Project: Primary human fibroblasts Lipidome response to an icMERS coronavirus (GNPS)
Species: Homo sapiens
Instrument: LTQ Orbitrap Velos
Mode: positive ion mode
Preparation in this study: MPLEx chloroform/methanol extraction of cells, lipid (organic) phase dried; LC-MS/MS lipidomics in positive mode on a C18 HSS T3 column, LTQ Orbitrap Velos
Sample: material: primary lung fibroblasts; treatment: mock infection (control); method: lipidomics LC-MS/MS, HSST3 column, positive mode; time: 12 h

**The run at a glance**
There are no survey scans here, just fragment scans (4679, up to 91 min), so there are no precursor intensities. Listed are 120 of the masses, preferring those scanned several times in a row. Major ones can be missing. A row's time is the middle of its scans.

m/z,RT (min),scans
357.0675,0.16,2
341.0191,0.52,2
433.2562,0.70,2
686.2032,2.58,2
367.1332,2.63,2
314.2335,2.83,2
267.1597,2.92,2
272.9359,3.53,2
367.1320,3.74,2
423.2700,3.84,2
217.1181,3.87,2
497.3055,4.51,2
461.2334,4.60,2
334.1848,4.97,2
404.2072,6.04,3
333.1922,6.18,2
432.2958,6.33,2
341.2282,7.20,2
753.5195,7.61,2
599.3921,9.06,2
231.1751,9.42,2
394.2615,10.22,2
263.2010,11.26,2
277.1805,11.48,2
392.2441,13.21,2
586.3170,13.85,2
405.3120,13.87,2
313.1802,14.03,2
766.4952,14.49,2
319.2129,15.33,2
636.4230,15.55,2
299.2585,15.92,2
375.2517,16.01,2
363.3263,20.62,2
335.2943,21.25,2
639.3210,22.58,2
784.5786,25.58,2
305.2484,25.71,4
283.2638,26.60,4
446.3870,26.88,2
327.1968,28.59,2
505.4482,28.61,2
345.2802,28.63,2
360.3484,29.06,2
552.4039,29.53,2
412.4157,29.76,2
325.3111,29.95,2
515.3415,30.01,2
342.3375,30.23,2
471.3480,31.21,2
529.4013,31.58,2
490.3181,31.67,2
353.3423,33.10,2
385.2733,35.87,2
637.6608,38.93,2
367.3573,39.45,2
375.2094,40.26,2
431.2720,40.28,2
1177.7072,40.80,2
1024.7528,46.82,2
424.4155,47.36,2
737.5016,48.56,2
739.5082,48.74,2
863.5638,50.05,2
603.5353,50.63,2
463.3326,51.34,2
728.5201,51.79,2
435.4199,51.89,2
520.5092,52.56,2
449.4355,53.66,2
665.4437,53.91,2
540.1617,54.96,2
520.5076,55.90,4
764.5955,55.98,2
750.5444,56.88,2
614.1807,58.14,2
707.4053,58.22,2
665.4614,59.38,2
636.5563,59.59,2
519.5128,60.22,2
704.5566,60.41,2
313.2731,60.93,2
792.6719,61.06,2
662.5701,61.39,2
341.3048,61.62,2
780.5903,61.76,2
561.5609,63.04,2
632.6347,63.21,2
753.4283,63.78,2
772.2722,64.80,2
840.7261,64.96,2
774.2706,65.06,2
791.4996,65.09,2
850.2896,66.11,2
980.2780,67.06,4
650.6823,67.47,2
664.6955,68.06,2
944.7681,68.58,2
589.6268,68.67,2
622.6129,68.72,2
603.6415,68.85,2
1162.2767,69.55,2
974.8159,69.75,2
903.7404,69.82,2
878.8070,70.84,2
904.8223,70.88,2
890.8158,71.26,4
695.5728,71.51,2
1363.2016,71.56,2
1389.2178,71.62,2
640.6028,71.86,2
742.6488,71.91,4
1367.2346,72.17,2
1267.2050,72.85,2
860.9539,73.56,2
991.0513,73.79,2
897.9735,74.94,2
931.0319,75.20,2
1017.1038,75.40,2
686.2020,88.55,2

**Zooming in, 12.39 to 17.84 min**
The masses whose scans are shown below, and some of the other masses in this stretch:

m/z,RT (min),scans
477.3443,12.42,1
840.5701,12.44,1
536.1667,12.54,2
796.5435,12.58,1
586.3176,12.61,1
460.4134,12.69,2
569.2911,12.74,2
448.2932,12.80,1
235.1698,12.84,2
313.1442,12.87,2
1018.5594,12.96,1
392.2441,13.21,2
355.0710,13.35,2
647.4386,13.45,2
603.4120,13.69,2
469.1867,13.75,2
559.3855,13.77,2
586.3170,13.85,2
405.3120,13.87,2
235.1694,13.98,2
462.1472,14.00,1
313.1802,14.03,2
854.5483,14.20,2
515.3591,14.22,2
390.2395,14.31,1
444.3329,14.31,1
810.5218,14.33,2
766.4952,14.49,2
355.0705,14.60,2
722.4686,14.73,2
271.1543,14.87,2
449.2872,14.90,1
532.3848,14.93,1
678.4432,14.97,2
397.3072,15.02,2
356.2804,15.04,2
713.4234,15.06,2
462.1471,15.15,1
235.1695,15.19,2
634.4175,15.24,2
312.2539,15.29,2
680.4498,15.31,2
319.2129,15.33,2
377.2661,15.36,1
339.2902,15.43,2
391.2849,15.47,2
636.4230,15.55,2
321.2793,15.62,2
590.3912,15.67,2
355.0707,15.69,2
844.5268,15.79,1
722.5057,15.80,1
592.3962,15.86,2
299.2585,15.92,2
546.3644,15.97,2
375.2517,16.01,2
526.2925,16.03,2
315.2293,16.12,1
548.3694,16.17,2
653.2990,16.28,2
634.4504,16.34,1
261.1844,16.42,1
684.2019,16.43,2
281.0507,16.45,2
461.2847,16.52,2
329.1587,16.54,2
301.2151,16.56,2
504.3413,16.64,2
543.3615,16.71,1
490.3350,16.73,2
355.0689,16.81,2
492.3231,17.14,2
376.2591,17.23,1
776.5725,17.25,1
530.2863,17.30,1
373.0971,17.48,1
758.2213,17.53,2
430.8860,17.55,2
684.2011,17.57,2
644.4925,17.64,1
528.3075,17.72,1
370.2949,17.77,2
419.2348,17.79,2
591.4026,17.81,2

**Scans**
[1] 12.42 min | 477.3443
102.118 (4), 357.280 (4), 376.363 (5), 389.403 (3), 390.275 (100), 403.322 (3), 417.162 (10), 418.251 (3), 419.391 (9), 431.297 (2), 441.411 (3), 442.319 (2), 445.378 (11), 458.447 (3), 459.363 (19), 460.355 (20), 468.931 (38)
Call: Best ion formula, uncertain: C26H45N4O4+. Class: Carboxylic acids and derivatives.
Assigned peaks: 390.275: C22H36N3O3+ loss of C4H9NO

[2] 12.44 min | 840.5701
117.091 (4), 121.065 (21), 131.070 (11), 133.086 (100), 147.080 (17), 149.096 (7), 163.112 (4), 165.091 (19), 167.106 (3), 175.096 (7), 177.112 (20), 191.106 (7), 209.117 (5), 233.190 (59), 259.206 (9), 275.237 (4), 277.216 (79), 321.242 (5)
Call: [M+NH4]+ of C42H78O15; a weak lead is Triton X-100.14, CC(C)(C)CC(C)(C)c1ccc(OCCOCCOCCOCCOCCOCCOCCOCCOCCOCCOCCOCCOCCOCCO)cc1 or something close to it.
Assigned peaks: 321.242: C20H33O3+ | 277.216: C18H29O2+ | 259.206: C18H27O+ | 233.190: C16H25O+ | 209.117: C12H17O3+ | 191.106: C12H15O2+ | 177.112: C8H17O4+ | 175.096: C8H15O4+ | 165.091: C10H13O2+ | 163.112: C11H15O+ | 149.096: C10H13O+ | 147.080: C10H11O+ | 133.086: C6H13O3+ | 131.070: C6H11O3+ | 121.065: C8H9O+ | 117.091: C6H13O2+
Candidates for C42H78O15 [M+NH4]+, with the chance of each: Triton X-100.14, CC(C)(C)CC(C)(C)c1ccc(OCCOCCOCCOCCOCCOCCOCCOCCOCCOCCOCCOCCOCCOCCO)cc1 35% | CCCCCCCCc1ccc(OCCOCCOCCOCCOCCOCCOCCOCCOCCOCCOCCOCCOCCOCCO)cc1 15% | other 50%

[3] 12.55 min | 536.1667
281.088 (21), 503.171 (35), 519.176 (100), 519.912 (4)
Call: Likely siloxane background ion. A better scan would help confirm this.

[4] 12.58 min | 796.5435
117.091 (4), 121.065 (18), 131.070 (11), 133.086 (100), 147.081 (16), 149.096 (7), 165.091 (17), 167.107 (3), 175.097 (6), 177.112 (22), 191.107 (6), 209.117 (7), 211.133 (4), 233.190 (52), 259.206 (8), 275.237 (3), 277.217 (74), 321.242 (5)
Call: [M+NH4]+ of C40H74O14; a weak lead is Triton X-100.13, CC(C)(C)CC(C)(C)c1ccc(OCCOCCOCCOCCOCCOCCOCCOCCOCCOCCOCCOCCOCCO)cc1 or something close to it.
Assigned peaks: 321.242: C20H33O3+ | 277.217: C18H29O2+ | 259.206: C18H27O+ | 233.190: C16H25O+ | 209.117: C12H17O3+ | 191.107: C12H15O2+ | 177.112: C8H17O4+ | 175.097: C8H15O4+ | 165.091: C10H13O2+ | 149.096: C10H13O+ | 147.081: C10H11O+ | 133.086: C6H13O3+ | 131.070: C6H11O3+ | 121.065: C8H9O+
Candidates for C40H74O14 [M+NH4]+, with the chance of each: Triton X-100.13, CC(C)(C)CC(C)(C)c1ccc(OCCOCCOCCOCCOCCOCCOCCOCCOCCOCCOCCOCCOCCO)cc1 36% | CCCCCCCCc1ccc(OCCOCCOCCOCCOCCOCCOCCOCCOCCOCCOCCOCCOCCO)cc1 13% | other 51%

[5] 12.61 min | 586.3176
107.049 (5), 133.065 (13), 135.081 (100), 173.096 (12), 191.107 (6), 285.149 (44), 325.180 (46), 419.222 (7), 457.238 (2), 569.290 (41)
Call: [M+NH4]+ of C36H40O6; a weak lead is CC(C)(c1ccc(O)cc1)c1ccc(OCC(O)COc2ccc(C(C)(C)c3ccc(OCC4CO4)cc3)cc2)cc1 or something close to it. Class: Benzene and substituted derivatives.
Assigned peaks: 569.290: C36H41O6+ loss of NH3 | 419.222: C27H31O4+ loss of C9H13NO2 | 325.180: C21H25O3+ | 285.149: C18H21O3+ | 191.107: C12H15O2+ | 173.096: C12H13O+ | 135.081: C9H11O+ | 133.065: C9H9O+ | 107.049: C7H7O+
Candidates for C36H40O6 [M+NH4]+, with the chance of each: CC(C)(c1ccc(O)cc1)c1ccc(OCC(O)COc2ccc(C(C)(C)c3ccc(OCC4CO4)cc3)cc2)cc1 22% | CC1(C)c2ccc(cc2)OCC(O)COc2ccc(cc2)C(C)(C)c2ccc(cc2)OCC(O)COc2ccc1cc2 22% | other 56%

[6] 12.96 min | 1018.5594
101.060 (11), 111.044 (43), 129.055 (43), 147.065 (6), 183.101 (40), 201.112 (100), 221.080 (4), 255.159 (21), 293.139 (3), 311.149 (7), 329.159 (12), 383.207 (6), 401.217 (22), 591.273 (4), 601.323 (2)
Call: Likely formula C50H80O20 ([M+NH4]+, ion C50H84NO20+).
Assigned peaks: 401.217: C20H33O8+ | 383.207: C20H31O7+ | 329.159: C16H25O7+ | 311.149: C16H23O6+ | 255.159: C14H23O4+ | 221.080: C12H13O4+ | 201.112: C10H17O4+ | 183.101: C10H15O3+ | 147.065: C6H11O4+ | 129.055: C6H9O3+ | 111.044: C6H7O2+ | 101.060: C5H9O2+
Candidates for C50H80O20 [M+NH4]+, with the chance of each: O=C1CCCCC(=O)OCCCCOC(=O)CCCCC(=O)OCCCCOC(=O)CCCCC(=O)OCCCCOC(=O)CCCCC(=O)OCCCCOC(=O)CCCCC(=O)OCCCCO1 20% | other 80%

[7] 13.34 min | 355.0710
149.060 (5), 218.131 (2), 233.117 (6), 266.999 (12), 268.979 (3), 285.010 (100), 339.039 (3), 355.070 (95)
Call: Likely siloxane background ion.

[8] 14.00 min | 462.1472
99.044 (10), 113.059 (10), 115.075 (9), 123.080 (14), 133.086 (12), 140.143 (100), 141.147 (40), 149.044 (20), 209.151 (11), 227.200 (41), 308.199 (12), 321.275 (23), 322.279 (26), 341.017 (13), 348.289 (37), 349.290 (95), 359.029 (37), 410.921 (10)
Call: By mass alone: 140.143 C9H18N+.

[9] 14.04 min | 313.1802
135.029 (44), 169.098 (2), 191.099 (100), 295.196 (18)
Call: Composition C20H25O3+; not identified further. A better scan would help confirm this. Much of the strong signal is not assigned to this ion.

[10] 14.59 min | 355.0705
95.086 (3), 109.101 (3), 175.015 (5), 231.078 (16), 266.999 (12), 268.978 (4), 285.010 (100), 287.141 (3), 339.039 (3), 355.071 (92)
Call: Likely siloxane background ion.

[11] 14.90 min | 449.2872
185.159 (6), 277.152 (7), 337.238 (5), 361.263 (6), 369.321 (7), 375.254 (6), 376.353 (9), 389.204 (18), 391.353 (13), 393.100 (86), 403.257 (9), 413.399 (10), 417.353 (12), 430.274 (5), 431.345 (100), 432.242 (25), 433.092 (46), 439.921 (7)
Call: Best ion formula, uncertain: C24H42NaO6+. Another ion of the same compound would help confirm this.

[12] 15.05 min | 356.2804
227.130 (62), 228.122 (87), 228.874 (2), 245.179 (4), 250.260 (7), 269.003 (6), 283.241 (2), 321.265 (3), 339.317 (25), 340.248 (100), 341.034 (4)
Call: Best ion formula, uncertain: C20H38NO4+.
Assigned peaks: 340.248: C19H34NO4+ loss of CH4 | 228.122: C11H18NO4+ loss of C9H20

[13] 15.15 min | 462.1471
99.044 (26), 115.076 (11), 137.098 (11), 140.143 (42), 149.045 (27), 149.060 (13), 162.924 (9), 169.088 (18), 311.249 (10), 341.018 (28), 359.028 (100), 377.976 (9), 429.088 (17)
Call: By mass alone: 140.143 C9H18N+, 115.076 C6H11O2+.

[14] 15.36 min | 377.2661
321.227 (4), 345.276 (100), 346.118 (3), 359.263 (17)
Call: Tentative formulas, best first: C18H37N2O6+, score 0.09.

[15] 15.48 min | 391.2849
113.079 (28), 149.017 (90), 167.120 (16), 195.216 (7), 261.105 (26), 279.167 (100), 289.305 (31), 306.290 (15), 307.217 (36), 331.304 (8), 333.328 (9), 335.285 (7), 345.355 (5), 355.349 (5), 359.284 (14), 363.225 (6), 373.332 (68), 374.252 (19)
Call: Best ion formula, uncertain: C24H39O4+. A better scan would help confirm this. Much of the strong signal is not assigned to this ion.

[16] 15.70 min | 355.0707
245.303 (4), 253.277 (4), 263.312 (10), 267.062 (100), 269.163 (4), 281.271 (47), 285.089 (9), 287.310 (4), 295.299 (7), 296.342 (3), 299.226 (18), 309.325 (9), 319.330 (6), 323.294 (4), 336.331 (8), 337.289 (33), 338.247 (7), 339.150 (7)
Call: Likely siloxane background ion. A better scan would help confirm this.

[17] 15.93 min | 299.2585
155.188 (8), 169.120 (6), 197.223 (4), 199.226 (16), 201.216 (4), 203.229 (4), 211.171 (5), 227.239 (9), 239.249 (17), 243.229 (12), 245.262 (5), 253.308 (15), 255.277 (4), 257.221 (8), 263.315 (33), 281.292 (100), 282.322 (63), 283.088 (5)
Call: Best ion formula, uncertain: C18H35O3+. Much of the strong signal is not assigned to this ion.

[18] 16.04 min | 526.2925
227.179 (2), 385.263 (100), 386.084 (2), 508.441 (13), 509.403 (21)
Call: Likely Almonertinib, C=CC(=O)Nc1cc(Nc2nccc(-c3cn(C4CC4)c4ccccc34)n2)c(OC)cc1N(C)CCN(C)C or a close isomer (C30H35N7O2, [M+H]+).
Assigned peaks: 385.263: C27H33N2+ loss of C3H3N5O2
Candidates for C30H35N7O2 [M+H]+, with the chance of each: Almonertinib, C=CC(=O)Nc1cc(Nc2nccc(-c3cn(C4CC4)c4ccccc34)n2)c(OC)cc1N(C)CCN(C)C 48% | other 52%

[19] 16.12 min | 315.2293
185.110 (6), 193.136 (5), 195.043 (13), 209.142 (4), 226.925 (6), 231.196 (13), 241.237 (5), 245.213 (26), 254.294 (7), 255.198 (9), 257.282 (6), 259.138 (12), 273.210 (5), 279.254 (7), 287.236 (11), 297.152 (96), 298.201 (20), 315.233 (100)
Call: Precursor loses NH3 to 298.201, CO to 287.236.

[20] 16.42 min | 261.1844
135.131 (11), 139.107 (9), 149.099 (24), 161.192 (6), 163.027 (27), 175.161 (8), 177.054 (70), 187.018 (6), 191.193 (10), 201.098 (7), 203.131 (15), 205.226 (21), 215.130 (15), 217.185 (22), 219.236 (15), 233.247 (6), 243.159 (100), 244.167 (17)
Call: Best ion formula, uncertain: C17H25O2+. A better scan would help confirm this. Much of the strong signal is not assigned to this ion.

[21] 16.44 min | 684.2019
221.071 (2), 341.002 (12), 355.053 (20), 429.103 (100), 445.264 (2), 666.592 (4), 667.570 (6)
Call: Likely siloxane background ion. A better scan would help confirm this.

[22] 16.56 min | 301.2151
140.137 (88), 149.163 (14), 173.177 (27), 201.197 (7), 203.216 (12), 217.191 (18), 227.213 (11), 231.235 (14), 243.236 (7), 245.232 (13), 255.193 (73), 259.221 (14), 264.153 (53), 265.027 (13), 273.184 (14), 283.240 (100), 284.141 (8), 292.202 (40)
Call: Best ion formula, uncertain: C20H29O2+. A better scan would help confirm this. Much of the strong signal is not assigned to this ion.

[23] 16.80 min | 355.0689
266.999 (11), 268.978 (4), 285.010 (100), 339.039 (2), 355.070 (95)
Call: Likely siloxane background ion.

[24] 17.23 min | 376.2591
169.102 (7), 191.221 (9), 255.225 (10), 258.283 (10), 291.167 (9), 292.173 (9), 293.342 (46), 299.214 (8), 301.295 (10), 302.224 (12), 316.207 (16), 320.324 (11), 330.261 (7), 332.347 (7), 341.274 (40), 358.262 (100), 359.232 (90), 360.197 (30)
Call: Best ion formula, uncertain: C21H34N3O3+.

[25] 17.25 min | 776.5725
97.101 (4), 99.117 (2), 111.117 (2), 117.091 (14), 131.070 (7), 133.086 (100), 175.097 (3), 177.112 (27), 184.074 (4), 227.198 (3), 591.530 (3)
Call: [M+NH4]+ of C38H78O14; a weak lead is CCCCCCCCCCCCOCCOCCOCCOCCOCCOCCOCCOCCOCCOCCOCCOCCOCCO or something close to it.
Assigned peaks: 177.112: C8H17O4+ | 133.086: C6H13O3+ | 131.070: C6H11O3+ | 117.091: C6H13O2+ | 97.101: C7H13+
Candidates for C38H78O14 [M+NH4]+, with the chance of each: CCCCCCCCCCCCOCCOCCOCCOCCOCCOCCOCCOCCOCCOCCOCCOCCOCCO 40% | other 60%

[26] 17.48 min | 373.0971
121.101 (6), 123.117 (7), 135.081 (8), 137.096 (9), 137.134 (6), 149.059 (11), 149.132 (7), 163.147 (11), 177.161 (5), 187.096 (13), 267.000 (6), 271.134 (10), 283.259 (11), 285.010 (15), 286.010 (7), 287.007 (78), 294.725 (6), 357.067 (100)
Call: By mass alone: 149.132 C11H17+, 123.117 C9H15+, 121.101 C9H13+.

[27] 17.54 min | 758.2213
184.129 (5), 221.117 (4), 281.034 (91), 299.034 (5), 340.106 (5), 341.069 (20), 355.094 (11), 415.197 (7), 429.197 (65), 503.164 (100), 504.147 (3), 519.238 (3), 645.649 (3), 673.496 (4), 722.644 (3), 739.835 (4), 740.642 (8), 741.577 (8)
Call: Likely siloxane background ion. A better scan would help confirm this.

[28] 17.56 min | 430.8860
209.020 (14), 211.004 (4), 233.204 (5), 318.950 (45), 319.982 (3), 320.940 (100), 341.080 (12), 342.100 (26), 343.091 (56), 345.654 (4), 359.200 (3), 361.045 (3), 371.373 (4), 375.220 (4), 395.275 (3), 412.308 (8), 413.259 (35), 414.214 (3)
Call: Likely inorganic or metal-containing ion. A better scan would help confirm this.

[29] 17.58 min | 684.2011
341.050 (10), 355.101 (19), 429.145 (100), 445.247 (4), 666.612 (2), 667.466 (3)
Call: Likely siloxane background ion. A better scan would help confirm this.

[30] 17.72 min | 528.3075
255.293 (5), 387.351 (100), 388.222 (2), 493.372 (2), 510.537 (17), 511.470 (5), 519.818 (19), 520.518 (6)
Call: Best ion formula, uncertain: C27H47NO7P+. A better scan would help confirm this.
Assigned peaks: 387.351: C26H45NO+•

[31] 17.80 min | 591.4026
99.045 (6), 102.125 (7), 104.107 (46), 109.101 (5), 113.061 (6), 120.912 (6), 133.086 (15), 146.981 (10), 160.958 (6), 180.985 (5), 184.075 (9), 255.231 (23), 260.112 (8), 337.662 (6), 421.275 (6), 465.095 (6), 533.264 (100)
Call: By mass alone: 109.101 C8H13+, 104.107 C5H14NO+, 99.045 C5H7O2+.

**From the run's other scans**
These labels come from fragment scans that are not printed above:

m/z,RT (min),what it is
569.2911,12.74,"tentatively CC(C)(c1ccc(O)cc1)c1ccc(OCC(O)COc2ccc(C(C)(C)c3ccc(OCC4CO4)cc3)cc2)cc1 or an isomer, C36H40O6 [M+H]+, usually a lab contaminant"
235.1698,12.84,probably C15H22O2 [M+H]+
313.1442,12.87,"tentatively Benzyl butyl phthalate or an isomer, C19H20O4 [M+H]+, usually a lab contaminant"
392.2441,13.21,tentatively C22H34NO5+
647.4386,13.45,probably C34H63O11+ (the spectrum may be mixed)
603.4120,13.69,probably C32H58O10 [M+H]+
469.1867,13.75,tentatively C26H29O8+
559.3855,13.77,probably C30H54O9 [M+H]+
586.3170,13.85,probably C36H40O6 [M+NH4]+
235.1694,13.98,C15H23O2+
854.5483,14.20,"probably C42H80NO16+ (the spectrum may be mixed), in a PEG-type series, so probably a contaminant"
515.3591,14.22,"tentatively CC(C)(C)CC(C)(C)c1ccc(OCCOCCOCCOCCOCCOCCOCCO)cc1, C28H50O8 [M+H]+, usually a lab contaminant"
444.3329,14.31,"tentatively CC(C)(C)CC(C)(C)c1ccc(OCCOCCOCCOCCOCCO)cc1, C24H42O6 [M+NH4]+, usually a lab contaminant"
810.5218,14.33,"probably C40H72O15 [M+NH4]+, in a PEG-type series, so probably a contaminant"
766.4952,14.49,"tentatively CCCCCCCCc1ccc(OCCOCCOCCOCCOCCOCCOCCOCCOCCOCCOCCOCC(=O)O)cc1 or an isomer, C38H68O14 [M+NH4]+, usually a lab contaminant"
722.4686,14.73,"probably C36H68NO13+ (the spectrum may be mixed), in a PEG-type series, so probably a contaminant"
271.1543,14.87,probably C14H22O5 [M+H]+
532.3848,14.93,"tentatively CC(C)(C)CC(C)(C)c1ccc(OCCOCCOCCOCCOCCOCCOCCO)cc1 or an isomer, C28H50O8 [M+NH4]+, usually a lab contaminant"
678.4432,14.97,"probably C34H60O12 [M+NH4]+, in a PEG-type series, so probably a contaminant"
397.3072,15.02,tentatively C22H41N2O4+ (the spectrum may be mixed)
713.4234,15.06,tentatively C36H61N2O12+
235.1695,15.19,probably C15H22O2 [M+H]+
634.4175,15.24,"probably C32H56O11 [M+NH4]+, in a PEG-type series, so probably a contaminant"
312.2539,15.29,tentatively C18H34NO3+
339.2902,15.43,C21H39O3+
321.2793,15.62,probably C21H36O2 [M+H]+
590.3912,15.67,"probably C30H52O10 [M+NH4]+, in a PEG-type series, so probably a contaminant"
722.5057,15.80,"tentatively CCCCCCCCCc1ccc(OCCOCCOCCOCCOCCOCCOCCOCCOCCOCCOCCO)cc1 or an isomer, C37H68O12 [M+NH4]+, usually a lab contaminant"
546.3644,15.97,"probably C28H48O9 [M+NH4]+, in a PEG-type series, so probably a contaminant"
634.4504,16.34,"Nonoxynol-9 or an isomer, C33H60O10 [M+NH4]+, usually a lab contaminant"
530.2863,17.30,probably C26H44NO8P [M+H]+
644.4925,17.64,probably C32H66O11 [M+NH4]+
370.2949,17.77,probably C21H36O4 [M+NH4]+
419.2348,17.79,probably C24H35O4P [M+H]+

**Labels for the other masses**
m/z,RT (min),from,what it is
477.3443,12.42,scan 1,tentatively C26H45N4O4+
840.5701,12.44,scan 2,"tentatively Triton X-100.14 or an isomer, C42H78O15 [M+NH4]+, usually a lab contaminant"
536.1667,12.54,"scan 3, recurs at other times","probably a siloxane background ion (perhaps background, or a peak's tail)"
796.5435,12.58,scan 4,"tentatively Triton X-100.13 or an isomer, C40H74O14 [M+NH4]+, usually a lab contaminant"
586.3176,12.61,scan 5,"tentatively CC(C)(c1ccc(O)cc1)c1ccc(OCC(O)COc2ccc(C(C)(C)c3ccc(OCC4CO4)cc3)cc2)cc1 or an isomer, C36H40O6 [M+NH4]+, usually a lab contaminant"
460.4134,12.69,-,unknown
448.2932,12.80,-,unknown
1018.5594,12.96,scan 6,probably C50H80O20 [M+NH4]+
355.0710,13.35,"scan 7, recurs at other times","probably a siloxane background ion (perhaps background, or a peak's tail)"
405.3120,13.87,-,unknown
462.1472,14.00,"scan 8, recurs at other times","unknown (perhaps background, or a peak's tail)"
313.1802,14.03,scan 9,probably C20H25O3+ (the spectrum may be mixed)
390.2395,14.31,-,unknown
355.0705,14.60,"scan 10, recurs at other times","probably a siloxane background ion (perhaps background, or a peak's tail)"
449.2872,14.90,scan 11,tentatively C24H42NaO6+
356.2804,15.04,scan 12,tentatively C20H38NO4+
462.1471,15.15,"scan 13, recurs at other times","unknown (perhaps background, or a peak's tail)"
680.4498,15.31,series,"probably a PEG-type polymer or detergent, one of a series with steps of C2H4O"
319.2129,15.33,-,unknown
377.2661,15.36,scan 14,unknown
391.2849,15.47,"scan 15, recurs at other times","tentatively C24H39O4+ (the spectrum may be mixed) (perhaps background, or a peak's tail)"
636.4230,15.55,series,"probably a PEG-type polymer or detergent, one of a series with steps of C2H4O"
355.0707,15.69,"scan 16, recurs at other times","probably a siloxane background ion (perhaps background, or a peak's tail)"
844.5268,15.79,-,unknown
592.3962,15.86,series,"probably a PEG-type polymer or detergent, one of a series with steps of C2H4O"
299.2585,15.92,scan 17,tentatively C18H35O3+ (the spectrum may be mixed)
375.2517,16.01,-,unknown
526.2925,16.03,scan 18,"likely Almonertinib or an isomer, C30H35N7O2 [M+H]+"
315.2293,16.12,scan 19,unknown
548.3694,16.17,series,"probably a PEG-type polymer or detergent, one of a series with steps of C2H4O"
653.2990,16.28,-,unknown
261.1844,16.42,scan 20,tentatively C17H25O2+ (the spectrum may be mixed)
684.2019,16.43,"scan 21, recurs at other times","probably a siloxane background ion (perhaps background, or a peak's tail)"
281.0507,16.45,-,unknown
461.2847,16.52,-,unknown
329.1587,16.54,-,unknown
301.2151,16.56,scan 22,tentatively C20H29O2+ (the spectrum may be mixed)
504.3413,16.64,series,"probably a PEG-type polymer or detergent, one of a series with steps of C2H4O"
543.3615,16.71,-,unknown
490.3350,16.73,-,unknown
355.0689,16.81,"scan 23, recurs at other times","probably a siloxane background ion (perhaps background, or a peak's tail)"
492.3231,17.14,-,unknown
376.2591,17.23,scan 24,tentatively C21H34N3O3+
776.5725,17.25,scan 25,"tentatively CCCCCCCCCCCCOCCOCCOCCOCCOCCOCCOCCOCCOCCOCCOCCOCCOCCO or an isomer, C38H78O14 [M+NH4]+, usually a lab contaminant"
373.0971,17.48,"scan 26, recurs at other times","unknown (perhaps background, or a peak's tail)"
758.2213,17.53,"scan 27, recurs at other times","probably a siloxane background ion (perhaps background, or a peak's tail)"
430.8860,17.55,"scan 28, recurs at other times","probably an inorganic or metal-containing ion (perhaps background, or a peak's tail)"
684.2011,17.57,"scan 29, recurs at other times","probably a siloxane background ion (perhaps background, or a peak's tail)"
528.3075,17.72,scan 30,tentatively C27H47NO7P+
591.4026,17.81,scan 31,unknown